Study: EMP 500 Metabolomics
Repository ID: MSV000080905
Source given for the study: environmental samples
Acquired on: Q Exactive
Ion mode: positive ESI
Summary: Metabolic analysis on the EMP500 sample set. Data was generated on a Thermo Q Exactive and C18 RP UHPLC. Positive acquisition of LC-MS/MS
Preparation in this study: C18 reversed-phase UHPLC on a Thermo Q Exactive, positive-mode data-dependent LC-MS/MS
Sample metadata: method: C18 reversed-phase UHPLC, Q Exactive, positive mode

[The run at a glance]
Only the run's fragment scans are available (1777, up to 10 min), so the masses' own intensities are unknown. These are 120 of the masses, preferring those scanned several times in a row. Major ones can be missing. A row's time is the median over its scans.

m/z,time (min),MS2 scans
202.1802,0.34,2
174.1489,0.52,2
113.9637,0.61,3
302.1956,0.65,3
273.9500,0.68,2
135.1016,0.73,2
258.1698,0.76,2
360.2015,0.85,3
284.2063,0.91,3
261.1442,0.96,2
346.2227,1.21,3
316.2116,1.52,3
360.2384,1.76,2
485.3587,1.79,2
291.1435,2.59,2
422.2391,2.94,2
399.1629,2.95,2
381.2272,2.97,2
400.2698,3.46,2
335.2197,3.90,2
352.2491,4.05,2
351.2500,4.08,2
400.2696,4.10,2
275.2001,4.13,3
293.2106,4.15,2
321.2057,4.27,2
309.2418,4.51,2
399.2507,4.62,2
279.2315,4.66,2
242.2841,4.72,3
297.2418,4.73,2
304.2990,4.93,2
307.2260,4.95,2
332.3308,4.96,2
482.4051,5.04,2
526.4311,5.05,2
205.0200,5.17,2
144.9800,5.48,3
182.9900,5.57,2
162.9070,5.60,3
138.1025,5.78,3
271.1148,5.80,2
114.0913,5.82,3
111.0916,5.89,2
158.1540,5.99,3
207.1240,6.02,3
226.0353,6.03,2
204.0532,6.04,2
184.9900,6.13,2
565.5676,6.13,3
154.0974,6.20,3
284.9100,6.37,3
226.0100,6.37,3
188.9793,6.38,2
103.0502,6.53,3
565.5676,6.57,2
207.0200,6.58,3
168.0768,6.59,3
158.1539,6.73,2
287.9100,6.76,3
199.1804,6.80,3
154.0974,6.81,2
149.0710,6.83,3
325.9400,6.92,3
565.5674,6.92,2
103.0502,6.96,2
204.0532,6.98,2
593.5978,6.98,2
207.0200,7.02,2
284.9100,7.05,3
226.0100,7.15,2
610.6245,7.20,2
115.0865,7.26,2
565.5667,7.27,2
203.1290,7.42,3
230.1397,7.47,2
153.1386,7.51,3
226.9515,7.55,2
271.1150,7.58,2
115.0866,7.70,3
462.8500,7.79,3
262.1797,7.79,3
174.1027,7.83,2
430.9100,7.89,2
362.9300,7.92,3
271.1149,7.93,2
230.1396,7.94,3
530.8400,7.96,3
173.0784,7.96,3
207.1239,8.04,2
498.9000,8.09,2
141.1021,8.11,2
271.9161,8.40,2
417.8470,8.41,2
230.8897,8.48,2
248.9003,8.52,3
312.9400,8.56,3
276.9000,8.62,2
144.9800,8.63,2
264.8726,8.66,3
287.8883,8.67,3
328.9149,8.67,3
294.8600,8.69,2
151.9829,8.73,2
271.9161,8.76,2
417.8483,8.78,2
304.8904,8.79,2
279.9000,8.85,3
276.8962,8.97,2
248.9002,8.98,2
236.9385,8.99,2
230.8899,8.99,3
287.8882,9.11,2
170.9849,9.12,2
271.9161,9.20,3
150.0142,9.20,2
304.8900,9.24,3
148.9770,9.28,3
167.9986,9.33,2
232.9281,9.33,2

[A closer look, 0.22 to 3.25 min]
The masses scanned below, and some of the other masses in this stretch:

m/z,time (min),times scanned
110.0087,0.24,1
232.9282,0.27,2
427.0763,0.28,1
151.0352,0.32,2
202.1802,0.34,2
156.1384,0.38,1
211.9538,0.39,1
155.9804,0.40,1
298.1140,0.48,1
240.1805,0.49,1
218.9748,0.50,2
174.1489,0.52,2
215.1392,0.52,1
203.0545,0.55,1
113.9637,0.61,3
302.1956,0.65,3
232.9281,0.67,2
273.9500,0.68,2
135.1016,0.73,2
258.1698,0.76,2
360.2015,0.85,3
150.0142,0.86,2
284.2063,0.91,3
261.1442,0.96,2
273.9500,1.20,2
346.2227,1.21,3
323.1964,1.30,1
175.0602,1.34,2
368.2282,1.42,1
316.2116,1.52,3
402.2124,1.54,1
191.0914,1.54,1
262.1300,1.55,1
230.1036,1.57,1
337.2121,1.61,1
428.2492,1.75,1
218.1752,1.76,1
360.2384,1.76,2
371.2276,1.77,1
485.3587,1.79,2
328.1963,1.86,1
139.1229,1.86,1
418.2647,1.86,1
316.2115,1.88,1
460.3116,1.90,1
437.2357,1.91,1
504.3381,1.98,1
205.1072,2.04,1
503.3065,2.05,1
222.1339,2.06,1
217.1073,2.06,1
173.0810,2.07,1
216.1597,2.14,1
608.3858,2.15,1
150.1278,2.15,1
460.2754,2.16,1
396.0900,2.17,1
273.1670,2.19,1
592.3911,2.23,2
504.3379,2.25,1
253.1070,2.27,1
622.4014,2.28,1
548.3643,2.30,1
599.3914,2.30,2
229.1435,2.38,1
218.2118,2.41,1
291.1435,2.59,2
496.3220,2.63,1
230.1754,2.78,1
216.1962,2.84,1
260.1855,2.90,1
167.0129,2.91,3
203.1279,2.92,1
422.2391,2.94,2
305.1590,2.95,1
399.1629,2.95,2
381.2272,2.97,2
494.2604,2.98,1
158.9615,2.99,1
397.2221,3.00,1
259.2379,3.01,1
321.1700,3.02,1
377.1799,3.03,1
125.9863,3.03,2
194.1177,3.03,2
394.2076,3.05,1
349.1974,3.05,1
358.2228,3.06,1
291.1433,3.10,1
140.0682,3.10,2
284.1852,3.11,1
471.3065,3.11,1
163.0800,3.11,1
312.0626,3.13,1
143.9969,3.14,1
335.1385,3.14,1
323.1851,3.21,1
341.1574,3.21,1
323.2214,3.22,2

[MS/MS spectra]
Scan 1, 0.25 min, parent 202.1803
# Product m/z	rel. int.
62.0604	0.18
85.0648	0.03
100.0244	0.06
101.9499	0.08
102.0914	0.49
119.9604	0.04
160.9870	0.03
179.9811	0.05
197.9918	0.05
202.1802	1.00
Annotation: [M+H]+ of C11H23NO2; a weak lead is 4-Hydroxy-1-(2-hydroxyethyl)-2,2,6,6-tetramethylpiperidine, CC1(C)CC(O)CC(C)(C)N1CCO or something close to it.
Fragment ions: 62.0604 = C2H8NO+; 85.0648 = C5H9O+; 102.0914 = C5H12NO+; 202.1802 = C11H24NO2+ (precursor)
Structure candidates for C11H23NO2 [M+H]+, most likely first: 4-Hydroxy-1-(2-hydroxyethyl)-2,2,6,6-tetramethylpiperidine, CC1(C)CC(O)CC(C)(C)N1CCO (47%); 1-(2-hydroxyethyl)-2,2,5,5-tetramethylpiperidin-4-ol, CC1(C)CN(CCO)C(C)(C)CC1O (12%); 1-hydroxy-2,2,6-trimethyl-6-propylpiperidin-4-ol, CCCC1(C)CC(O)CC(C)(C)N1O (7%); 1-(2-hydroxyethyl)-2,2,5,6-tetramethylpiperidin-4-ol, CC1C(O)CC(C)(C)N(CCO)C1C (4%); something else (30%)

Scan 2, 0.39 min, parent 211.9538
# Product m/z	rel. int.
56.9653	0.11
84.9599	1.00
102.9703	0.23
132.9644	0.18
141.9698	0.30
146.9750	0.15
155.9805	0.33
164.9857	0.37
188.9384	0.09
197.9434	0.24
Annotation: Likely inorganic or metal-containing ion.

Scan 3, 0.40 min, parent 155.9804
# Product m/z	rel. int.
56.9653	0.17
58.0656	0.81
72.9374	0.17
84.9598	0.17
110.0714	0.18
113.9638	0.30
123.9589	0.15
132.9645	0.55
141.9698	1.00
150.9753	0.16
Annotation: Likely inorganic or metal-containing ion.

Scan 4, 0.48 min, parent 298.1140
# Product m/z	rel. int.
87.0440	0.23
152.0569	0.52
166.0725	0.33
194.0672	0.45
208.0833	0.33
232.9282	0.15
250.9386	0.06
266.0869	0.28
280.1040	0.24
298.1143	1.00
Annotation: Tentative composition C11H16N5O5+.
Fragment ions: 87.0440 = C4H7O2+; 152.0569 = C5H6N5O+; 166.0725 = C6H8N5O+; 194.0672 = C7H8N5O2+; 208.0833 = C8H10N5O2+ (C3H6O3 lost); 280.1040 = C11H14N5O4+ (H2O lost); 298.1143 = C11H16N5O5+ (precursor)

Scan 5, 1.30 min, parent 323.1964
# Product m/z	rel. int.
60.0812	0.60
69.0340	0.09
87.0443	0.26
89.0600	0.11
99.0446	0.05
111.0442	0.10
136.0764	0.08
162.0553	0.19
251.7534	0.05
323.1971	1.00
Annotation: Tentative composition C17H27N2O4+.
Fragment ions: 60.0812 = C3H10N+; 69.0340 = C4H5O+; 87.0443 = C4H7O2+; 99.0446 = C5H7O2+; 111.0442 = C6H7O2+; 136.0764 = C8H10NO+; 162.0553 = C9H8NO2+; 323.1971 = C17H27N2O4+ (precursor)

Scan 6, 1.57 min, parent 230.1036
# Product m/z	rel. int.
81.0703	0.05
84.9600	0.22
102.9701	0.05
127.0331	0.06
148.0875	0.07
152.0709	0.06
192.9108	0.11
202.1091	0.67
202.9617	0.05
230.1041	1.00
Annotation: Mass differences fit CO to 202.1091. Small ions: 152.0709 C8H10NO2+, 81.0703 C6H9+.

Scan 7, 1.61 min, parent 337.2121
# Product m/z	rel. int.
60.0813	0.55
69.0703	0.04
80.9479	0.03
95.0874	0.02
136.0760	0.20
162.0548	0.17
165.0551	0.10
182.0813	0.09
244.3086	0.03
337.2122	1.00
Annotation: Composition C18H29N2O4+; not identified further. Class: Carboxylic acids and derivatives.
Fragment ions: 60.0813 = C3H10N+; 69.0703 = C5H9+; 136.0760 = C8H10NO+; 162.0548 = C9H8NO2+; 165.0551 = C9H9O3+; 182.0813 = C9H12NO3+; 337.2122 = C18H29N2O4+ (precursor)

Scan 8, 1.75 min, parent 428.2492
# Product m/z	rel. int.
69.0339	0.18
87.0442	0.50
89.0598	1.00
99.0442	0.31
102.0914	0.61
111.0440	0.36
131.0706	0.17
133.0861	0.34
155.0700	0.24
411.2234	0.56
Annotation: Composition C18H38NO10+; not identified further.
Fragment ions: 69.0339 = C4H5O+; 87.0442 = C4H7O2+; 89.0598 = C4H9O2+; 99.0442 = C5H7O2+; 111.0440 = C6H7O2+; 131.0706 = C6H11O3+; 133.0861 = C6H13O3+; 155.0700 = C8H11O3+; 411.2234 = C18H35O10+ (NH3 lost)

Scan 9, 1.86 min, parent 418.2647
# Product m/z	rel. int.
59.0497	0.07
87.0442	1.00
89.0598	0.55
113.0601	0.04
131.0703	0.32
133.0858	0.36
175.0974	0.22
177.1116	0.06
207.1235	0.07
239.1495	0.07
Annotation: Ion C17H40NO10+, likely [M+NH4]+ of C17H36O10; structure open.
Fragment ions: 59.0497 = C3H7O+; 87.0442 = C4H7O2+; 89.0598 = C4H9O2+; 113.0601 = C6H9O2+; 131.0703 = C6H11O3+; 133.0858 = C6H13O3+; 175.0974 = C8H15O4+; 177.1116 = C8H17O4+; 207.1235 = C9H19O5+; 239.1495 = C10H23O6+

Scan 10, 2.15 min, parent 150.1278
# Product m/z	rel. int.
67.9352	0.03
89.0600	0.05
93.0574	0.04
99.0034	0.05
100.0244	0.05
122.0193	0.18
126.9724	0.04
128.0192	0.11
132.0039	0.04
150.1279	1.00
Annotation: Tentative composition C10H16N+.

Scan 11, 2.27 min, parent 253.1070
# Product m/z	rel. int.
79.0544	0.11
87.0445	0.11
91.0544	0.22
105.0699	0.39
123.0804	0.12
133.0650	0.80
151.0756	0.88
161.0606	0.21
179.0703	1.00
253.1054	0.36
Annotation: Ion C13H17O5+, likely [M+H]+ of C13H16O5; structure open.
Fragment ions: 79.0544 = C6H7+; 87.0445 = C4H7O2+; 91.0544 = C7H7+; 105.0699 = C8H9+; 123.0804 = C8H11O+; 133.0650 = C9H9O+; 151.0756 = C9H11O2+; 161.0606 = C10H9O2+ (C3H8O3 lost); 179.0703 = C10H11O3+ (C3H6O2 lost); 253.1054 = C13H17O5+ (precursor)

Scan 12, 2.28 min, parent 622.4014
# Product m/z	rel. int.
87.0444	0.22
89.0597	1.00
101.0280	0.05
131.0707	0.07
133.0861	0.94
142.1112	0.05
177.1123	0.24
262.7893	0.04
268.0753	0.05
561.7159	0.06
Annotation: Ion C27H60NO14+, likely [M+NH4]+ of C27H56O14; structure open. Class: Organooxygen compounds.
Fragment ions: 87.0444 = C4H7O2+; 89.0597 = C4H9O2+; 131.0707 = C6H11O3+; 133.0861 = C6H13O3+; 177.1123 = C8H17O4+

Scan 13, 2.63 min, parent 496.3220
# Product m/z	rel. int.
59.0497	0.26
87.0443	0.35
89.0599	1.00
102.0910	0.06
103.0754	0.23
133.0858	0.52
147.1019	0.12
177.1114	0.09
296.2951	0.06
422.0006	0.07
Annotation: Small ions: 147.1019 C7H15O3+, 89.0599 C4H9O2+, 87.0443 C4H7O2+, 59.0497 C3H7O+. Commonly read as 89.0599 (polyethylene glycol unit), though other structures fit.

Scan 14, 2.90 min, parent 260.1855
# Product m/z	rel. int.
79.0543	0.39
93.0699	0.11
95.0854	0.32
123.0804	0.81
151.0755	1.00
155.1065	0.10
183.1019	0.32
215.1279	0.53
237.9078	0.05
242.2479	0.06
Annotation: Tentative composition C13H26NO4+.
Fragment ions: 79.0543 = C6H7+; 93.0699 = C7H9+; 95.0854 = C7H11+; 123.0804 = C8H11O+; 155.1065 = C9H15O2+; 183.1019 = C10H15O3+; 215.1279 = C11H19O4+ (C2H7N lost)

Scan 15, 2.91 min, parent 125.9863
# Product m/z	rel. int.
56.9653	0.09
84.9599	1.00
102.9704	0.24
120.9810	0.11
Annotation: Likely calcium adduct ion: CaC3H4NO2+.

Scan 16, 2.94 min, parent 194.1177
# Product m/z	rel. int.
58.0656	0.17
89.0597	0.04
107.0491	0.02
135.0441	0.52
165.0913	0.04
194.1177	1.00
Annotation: Ion C11H16NO2+, likely [M]+ of C11H16NO2; structure open.
Fragment ions: 58.0656 = C3H8N+; 107.0491 = C7H7O+ (C4H9NO lost); 135.0441 = C8H7O2+ (C3H9N lost); 165.0913 = C10H13O2+ (CH3N lost); 194.1177 = C11H16NO2+ (precursor)
Structure candidates for C11H16NO2 [M]+, most likely first: (4-carboxyphenyl)methyl-trimethylazanium, C[N+](C)(C)Cc1ccc(C(=O)O)cc1 (57%); (3-carboxyphenyl)methyl-trimethylazanium, C[N+](C)(C)Cc1cccc(C(=O)O)c1 (6%); something else (37%)

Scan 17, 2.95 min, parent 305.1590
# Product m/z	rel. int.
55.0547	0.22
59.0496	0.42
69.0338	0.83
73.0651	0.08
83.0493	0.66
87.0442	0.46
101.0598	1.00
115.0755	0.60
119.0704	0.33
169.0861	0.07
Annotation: Ion C14H25O7+, likely [M+H]+ of C14H24O7; structure open.
Fragment ions: 55.0547 = C4H7+; 59.0496 = C3H7O+; 69.0338 = C4H5O+; 73.0651 = C4H9O+; 83.0493 = C5H7O+; 87.0442 = C4H7O2+; 101.0598 = C5H9O2+; 115.0755 = C6H11O2+; 119.0704 = C5H11O3+; 169.0861 = C9H13O3+

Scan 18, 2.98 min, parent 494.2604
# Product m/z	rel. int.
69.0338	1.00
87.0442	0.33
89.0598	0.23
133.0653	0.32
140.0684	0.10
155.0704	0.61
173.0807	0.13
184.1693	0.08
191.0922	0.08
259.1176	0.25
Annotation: Ion C22H40NO11+, likely [M+NH4]+ of C22H36O11; structure open.
Fragment ions: 69.0338 = C4H5O+; 87.0442 = C4H7O2+; 89.0598 = C4H9O2+; 133.0653 = C9H9O+; 155.0704 = C8H11O3+; 173.0807 = C8H13O4+; 184.1693 = C11H22NO+; 191.0922 = C8H15O5+; 259.1176 = C12H19O6+
Structure candidates for C22H36O11 [M+NH4]+, most likely first: CCOC(=O)CC(C)OC(=O)CC(C)OC(=O)CC(C)OC(=O)CC(C)OC(=O)CC(C)O (in silico) (19%); something else (81%)

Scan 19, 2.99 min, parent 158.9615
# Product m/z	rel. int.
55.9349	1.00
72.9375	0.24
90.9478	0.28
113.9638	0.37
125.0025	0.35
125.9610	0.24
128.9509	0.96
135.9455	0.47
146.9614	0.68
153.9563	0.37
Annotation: Likely salt cluster ion.

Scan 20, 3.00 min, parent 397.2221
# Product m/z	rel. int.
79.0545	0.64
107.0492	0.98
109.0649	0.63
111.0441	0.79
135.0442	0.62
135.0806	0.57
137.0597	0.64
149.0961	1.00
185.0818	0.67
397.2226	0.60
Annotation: Tentative composition C21H33O7+.
Fragment ions: 79.0545 = C6H7+; 107.0492 = C7H7O+; 109.0649 = C7H9O+; 111.0441 = C6H7O2+; 135.0442 = C8H7O2+; 135.0806 = C9H11O+; 137.0597 = C8H9O2+; 149.0961 = C10H13O+; 185.0818 = C9H13O4+; 397.2226 = C21H33O7+ (precursor)

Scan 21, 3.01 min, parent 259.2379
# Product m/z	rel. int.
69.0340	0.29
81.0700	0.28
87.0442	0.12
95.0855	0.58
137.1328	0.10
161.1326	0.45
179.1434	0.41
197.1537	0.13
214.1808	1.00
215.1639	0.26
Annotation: Ion C14H31N2O2+, likely [M+H]+ of C14H30N2O2; structure open. A better scan would help confirm this.
Fragment ions: 69.0340 = C4H5O+; 81.0700 = C6H9+; 87.0442 = C4H7O2+; 95.0855 = C7H11+; 137.1328 = C10H17+; 214.1808 = C12H24NO2+ (C2H7N lost)

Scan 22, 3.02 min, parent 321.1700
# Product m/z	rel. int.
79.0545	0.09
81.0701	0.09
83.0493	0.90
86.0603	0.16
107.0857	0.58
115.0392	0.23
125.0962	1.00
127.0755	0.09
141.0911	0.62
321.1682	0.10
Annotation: Tentative composition C18H25O5+. A better scan would help confirm this.
Fragment ions: 79.0545 = C6H7+; 81.0701 = C6H9+; 83.0493 = C5H7O+; 107.0857 = C8H11+; 115.0392 = C5H7O3+; 125.0962 = C8H13O+; 127.0755 = C7H11O2+; 141.0911 = C8H13O2+; 321.1682 = C18H25O5+ (precursor)

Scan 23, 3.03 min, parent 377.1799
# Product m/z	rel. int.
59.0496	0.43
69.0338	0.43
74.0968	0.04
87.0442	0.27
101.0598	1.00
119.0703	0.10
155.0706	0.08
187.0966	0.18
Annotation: Composition C17H29O9+; not identified further.
Fragment ions: 59.0496 = C3H7O+; 69.0338 = C4H5O+; 87.0442 = C4H7O2+; 101.0598 = C5H9O2+; 119.0703 = C5H11O3+; 155.0706 = C8H11O3+; 187.0966 = C9H15O4+

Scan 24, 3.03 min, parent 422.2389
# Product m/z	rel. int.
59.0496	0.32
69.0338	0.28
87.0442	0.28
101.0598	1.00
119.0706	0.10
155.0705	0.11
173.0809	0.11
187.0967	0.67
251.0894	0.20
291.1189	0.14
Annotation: Tentative composition C19H36NO9+.
Fragment ions: 59.0496 = C3H7O+; 69.0338 = C4H5O+; 87.0442 = C4H7O2+; 101.0598 = C5H9O2+; 119.0706 = C5H11O3+; 155.0705 = C8H11O3+; 173.0809 = C8H13O4+; 187.0967 = C9H15O4+

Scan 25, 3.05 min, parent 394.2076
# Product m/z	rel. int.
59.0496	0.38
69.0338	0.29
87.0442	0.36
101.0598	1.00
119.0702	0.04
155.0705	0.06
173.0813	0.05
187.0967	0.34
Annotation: Tentative composition C17H32NO9+.
Fragment ions: 59.0496 = C3H7O+; 69.0338 = C4H5O+; 87.0442 = C4H7O2+; 101.0598 = C5H9O2+; 119.0702 = C5H11O3+; 155.0705 = C8H11O3+; 173.0813 = C8H13O4+; 187.0967 = C9H15O4+
Structure candidates for C17H28O9 [M+NH4]+, most likely first: COC(=O)CC(C)OC(=O)CC(C)OC(=O)CC(C)OC(=O)CC(C)O (in silico) (13%); something else (87%)

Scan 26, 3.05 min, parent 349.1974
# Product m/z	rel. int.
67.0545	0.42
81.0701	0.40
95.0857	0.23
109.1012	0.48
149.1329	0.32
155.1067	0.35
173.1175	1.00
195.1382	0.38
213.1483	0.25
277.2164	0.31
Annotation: Tentative composition C18H30NaO5+.
Fragment ions: 67.0545 = C5H7+; 81.0701 = C6H9+; 95.0857 = C7H11+; 109.1012 = C8H13+; 149.1329 = C11H17+; 155.1067 = C9H15O2+; 173.1175 = C9H17O3+; 195.1382 = C12H19O2+; 213.1483 = C12H21O3+

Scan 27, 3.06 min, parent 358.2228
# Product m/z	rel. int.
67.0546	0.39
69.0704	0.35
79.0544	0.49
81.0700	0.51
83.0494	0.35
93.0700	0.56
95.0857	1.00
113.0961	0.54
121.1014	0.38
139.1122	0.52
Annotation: Tentative composition C18H32NO6+.
Fragment ions: 67.0546 = C5H7+; 69.0704 = C5H9+; 79.0544 = C6H7+; 81.0700 = C6H9+; 83.0494 = C5H7O+; 93.0700 = C7H9+; 95.0857 = C7H11+; 113.0961 = C7H13O+; 121.1014 = C9H13+; 139.1122 = C9H15O+

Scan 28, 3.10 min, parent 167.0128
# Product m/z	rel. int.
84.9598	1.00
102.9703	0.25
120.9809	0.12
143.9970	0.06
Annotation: Likely inorganic or metal-containing ion.

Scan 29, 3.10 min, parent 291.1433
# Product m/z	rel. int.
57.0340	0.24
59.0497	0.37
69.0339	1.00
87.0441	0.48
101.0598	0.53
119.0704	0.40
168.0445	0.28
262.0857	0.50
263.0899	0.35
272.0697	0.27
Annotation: Tentative composition C13H23O7+.
Fragment ions: 57.0340 = C3H5O+; 59.0497 = C3H7O+; 69.0339 = C4H5O+; 87.0441 = C4H7O2+; 101.0598 = C5H9O2+; 119.0704 = C5H11O3+
Structure candidates for C13H22O7 [M+H]+, most likely first: COC(=O)CC(C)OC(=O)CC(C)OC(=O)CC(C)O (19%); CC1(C)OCC(C2OC(O)C3(CO)OC(C)(C)OC23)O1 (5%); CC1(C)OC2OC(CO)(C3COC(C)(C)O3)C(O)C2O1 (3%); something else (73%)

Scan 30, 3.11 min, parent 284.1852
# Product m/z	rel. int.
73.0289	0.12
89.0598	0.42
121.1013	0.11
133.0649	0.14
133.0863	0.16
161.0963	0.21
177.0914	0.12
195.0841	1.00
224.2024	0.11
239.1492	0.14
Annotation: Tentative composition C15H26NO4+. Much of the strong signal is not assigned to this ion.

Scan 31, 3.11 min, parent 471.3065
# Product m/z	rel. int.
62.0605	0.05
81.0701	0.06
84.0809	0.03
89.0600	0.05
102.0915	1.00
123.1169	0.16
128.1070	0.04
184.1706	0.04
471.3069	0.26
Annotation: Tentative composition C24H43N2O7+.
Fragment ions: 62.0605 = C2H8NO+; 81.0701 = C6H9+; 102.0915 = C5H12NO+; 123.1169 = C9H15+; 184.1706 = C11H22NO+; 471.3069 = C24H43N2O7+ (precursor)

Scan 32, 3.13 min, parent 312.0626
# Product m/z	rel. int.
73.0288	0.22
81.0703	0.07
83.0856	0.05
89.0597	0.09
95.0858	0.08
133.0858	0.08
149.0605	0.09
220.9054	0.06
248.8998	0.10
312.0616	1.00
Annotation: Small ions: 95.0858 C7H11+, 89.0597 C4H9O2+, 83.0856 C6H11+, 81.0703 C6H9+, 73.0288 C3H5O2+. Commonly read as 89.0597 (polyethylene glycol unit), though other structures fit.

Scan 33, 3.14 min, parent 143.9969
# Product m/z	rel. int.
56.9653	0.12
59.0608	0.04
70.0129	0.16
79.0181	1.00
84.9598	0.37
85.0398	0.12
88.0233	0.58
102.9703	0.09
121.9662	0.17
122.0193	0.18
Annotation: Small ions: 79.0181 C5H3O+.

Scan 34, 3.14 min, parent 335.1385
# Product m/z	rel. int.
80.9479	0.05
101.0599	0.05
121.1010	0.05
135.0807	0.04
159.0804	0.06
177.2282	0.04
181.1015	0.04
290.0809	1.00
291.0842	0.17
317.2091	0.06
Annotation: Tentative composition C20H19N2O3+.
Fragment ions: 101.0599 = C5H9O2+; 121.1010 = C9H13+; 135.0807 = C9H11O+; 159.0804 = C11H11O+; 181.1015 = C14H13+; 290.0809 = C18H12NO3+ (C2H7N lost)
Structure candidates for C20H18N2O3 [M+H]+, most likely first: CN(C)CCN1C(=O)c2cccc3cc4cc(O)ccc4c(c23)C1=O (11%); CN(C)CCN1C(=O)c2cccc3cc4ccc(O)cc4c(c23)C1=O (7%); CN(C)CCN1C(=O)c2cccc3cc4c(O)cccc4c(c23)C1=O (5%); CN(C)CCN1C(=O)c2cccc3c2c(cc2c(O)cccc23)C1=O (4%); CN(C)CCN1C(=O)c2cccc3c2c(cc2cccc(O)c23)C1=O (3%); something else (70%)

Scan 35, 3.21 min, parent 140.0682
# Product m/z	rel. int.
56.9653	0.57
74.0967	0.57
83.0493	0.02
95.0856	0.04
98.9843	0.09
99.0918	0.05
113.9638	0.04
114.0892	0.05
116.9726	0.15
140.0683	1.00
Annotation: Tentative composition C5H11NNaO2+. This spectrum alone may not be enough to confirm it. Much of the strong signal is not assigned to this ion.

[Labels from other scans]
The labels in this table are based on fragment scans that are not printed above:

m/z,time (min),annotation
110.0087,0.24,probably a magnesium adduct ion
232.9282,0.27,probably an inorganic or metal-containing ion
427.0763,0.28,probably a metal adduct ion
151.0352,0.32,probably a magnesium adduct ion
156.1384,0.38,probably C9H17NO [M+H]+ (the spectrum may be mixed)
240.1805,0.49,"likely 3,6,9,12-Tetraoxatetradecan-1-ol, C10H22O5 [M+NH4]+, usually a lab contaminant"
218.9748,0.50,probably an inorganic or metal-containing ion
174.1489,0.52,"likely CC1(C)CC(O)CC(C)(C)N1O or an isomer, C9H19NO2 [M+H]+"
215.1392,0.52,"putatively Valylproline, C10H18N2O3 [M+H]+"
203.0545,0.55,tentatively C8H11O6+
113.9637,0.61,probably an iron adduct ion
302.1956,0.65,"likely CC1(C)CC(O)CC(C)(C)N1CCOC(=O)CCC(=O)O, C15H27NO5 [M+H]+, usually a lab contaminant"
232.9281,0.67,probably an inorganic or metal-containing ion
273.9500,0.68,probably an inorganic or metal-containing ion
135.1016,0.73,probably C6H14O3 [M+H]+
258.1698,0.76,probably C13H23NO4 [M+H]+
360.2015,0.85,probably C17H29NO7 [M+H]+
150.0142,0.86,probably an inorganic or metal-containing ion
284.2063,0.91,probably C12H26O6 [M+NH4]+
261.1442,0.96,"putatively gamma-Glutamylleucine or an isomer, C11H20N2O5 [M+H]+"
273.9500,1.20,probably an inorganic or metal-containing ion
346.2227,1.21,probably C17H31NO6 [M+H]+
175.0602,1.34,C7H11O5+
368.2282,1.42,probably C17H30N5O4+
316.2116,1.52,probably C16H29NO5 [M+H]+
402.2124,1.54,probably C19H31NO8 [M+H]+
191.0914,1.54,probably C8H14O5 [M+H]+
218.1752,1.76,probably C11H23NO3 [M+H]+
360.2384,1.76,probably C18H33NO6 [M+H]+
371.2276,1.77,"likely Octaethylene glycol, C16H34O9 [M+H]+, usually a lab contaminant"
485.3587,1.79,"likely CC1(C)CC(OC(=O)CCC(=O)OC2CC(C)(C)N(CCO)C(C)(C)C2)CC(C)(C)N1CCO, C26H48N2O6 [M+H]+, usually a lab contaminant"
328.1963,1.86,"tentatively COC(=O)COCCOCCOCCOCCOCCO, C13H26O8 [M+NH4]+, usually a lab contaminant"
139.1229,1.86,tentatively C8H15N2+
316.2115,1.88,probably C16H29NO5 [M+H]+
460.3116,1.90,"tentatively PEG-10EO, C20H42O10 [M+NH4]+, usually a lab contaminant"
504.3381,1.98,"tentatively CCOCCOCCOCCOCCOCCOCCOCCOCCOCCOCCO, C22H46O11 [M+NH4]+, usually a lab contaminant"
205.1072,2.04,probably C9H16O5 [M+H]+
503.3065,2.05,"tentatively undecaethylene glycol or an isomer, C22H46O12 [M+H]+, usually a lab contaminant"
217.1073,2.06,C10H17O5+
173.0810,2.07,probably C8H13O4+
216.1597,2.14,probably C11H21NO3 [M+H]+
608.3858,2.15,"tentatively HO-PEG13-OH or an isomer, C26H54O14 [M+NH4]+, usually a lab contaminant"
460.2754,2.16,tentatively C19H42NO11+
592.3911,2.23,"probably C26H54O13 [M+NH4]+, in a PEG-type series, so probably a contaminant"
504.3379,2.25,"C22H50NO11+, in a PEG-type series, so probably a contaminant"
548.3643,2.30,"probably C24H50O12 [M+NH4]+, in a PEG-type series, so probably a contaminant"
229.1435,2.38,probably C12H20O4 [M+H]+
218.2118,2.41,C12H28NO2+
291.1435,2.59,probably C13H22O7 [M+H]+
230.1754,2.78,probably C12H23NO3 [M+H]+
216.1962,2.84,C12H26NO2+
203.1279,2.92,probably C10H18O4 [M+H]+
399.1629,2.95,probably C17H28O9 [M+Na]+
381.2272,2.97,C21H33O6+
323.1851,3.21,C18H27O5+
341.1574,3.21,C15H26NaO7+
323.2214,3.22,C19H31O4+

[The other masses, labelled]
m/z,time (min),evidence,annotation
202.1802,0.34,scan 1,"tentatively 4-Hydroxy-1-(2-hydroxyethyl)-2,2,6,6-tetramethylpiperidine or an isomer, C11H23NO2 [M+H]+, usually a lab contaminant"
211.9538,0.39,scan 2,probably an inorganic or metal-containing ion
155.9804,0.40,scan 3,probably an inorganic or metal-containing ion
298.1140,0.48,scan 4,tentatively C11H16N5O5+
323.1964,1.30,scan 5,tentatively C17H27N2O4+
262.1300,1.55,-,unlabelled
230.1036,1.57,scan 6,unlabelled
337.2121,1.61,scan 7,C18H29N2O4+
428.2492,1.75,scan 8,C18H38NO10+
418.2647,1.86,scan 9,probably C17H36O10 [M+NH4]+
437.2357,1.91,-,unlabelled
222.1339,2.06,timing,probably [M+NH4]+ of the molecule that gives 205.1072 (C9H16O5)
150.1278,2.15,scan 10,tentatively C10H16N+
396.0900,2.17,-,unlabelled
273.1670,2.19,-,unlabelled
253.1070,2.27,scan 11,probably C13H16O5 [M+H]+
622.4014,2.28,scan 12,probably C27H56O14 [M+NH4]+
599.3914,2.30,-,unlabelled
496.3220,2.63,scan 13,unlabelled
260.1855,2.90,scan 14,tentatively C13H26NO4+
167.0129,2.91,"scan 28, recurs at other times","probably an inorganic or metal-containing ion (perhaps background, or a peak's tail)"
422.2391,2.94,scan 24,tentatively C19H36NO9+
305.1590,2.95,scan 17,probably C14H24O7 [M+H]+
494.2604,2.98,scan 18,probably C22H36O11 [M+NH4]+
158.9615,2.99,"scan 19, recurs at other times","probably a salt cluster ion (perhaps background, or a peak's tail)"
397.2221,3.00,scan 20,tentatively C21H33O7+
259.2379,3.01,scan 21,probably C14H30N2O2 [M+H]+
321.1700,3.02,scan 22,tentatively C18H25O5+
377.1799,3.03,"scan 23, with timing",probably [M+H]+ of the molecule that gives 399.1629 (C17H28O9)
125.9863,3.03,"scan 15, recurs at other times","probably a calcium adduct ion (perhaps background, or a peak's tail)"
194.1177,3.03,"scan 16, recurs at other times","probably C11H16NO2 [M]+ (perhaps background, or a peak's tail)"
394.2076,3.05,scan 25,tentatively C17H32NO9+
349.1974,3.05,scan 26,tentatively C18H30NaO5+
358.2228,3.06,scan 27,tentatively C18H32NO6+
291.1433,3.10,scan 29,tentatively C13H23O7+
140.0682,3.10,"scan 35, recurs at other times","tentatively C5H11NNaO2+ (the spectrum may be mixed) (perhaps background, or a peak's tail)"
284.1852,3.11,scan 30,tentatively C15H26NO4+ (the spectrum may be mixed)
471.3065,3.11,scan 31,tentatively C24H43N2O7+
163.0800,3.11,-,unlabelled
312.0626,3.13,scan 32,unlabelled
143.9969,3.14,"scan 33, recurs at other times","unlabelled (perhaps background, or a peak's tail)"
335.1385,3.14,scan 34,tentatively C20H19N2O3+

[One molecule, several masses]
- At 2.04 min, 2 masses probably come from one molecule, C9H16O5: 205.1072 [M+H]+ and 222.1339 [M+NH4]+.
- At 2.95 min, 2 masses probably come from one molecule, C17H28O9: 399.1629 [M+Na]+ and 377.1799 [M+H]+.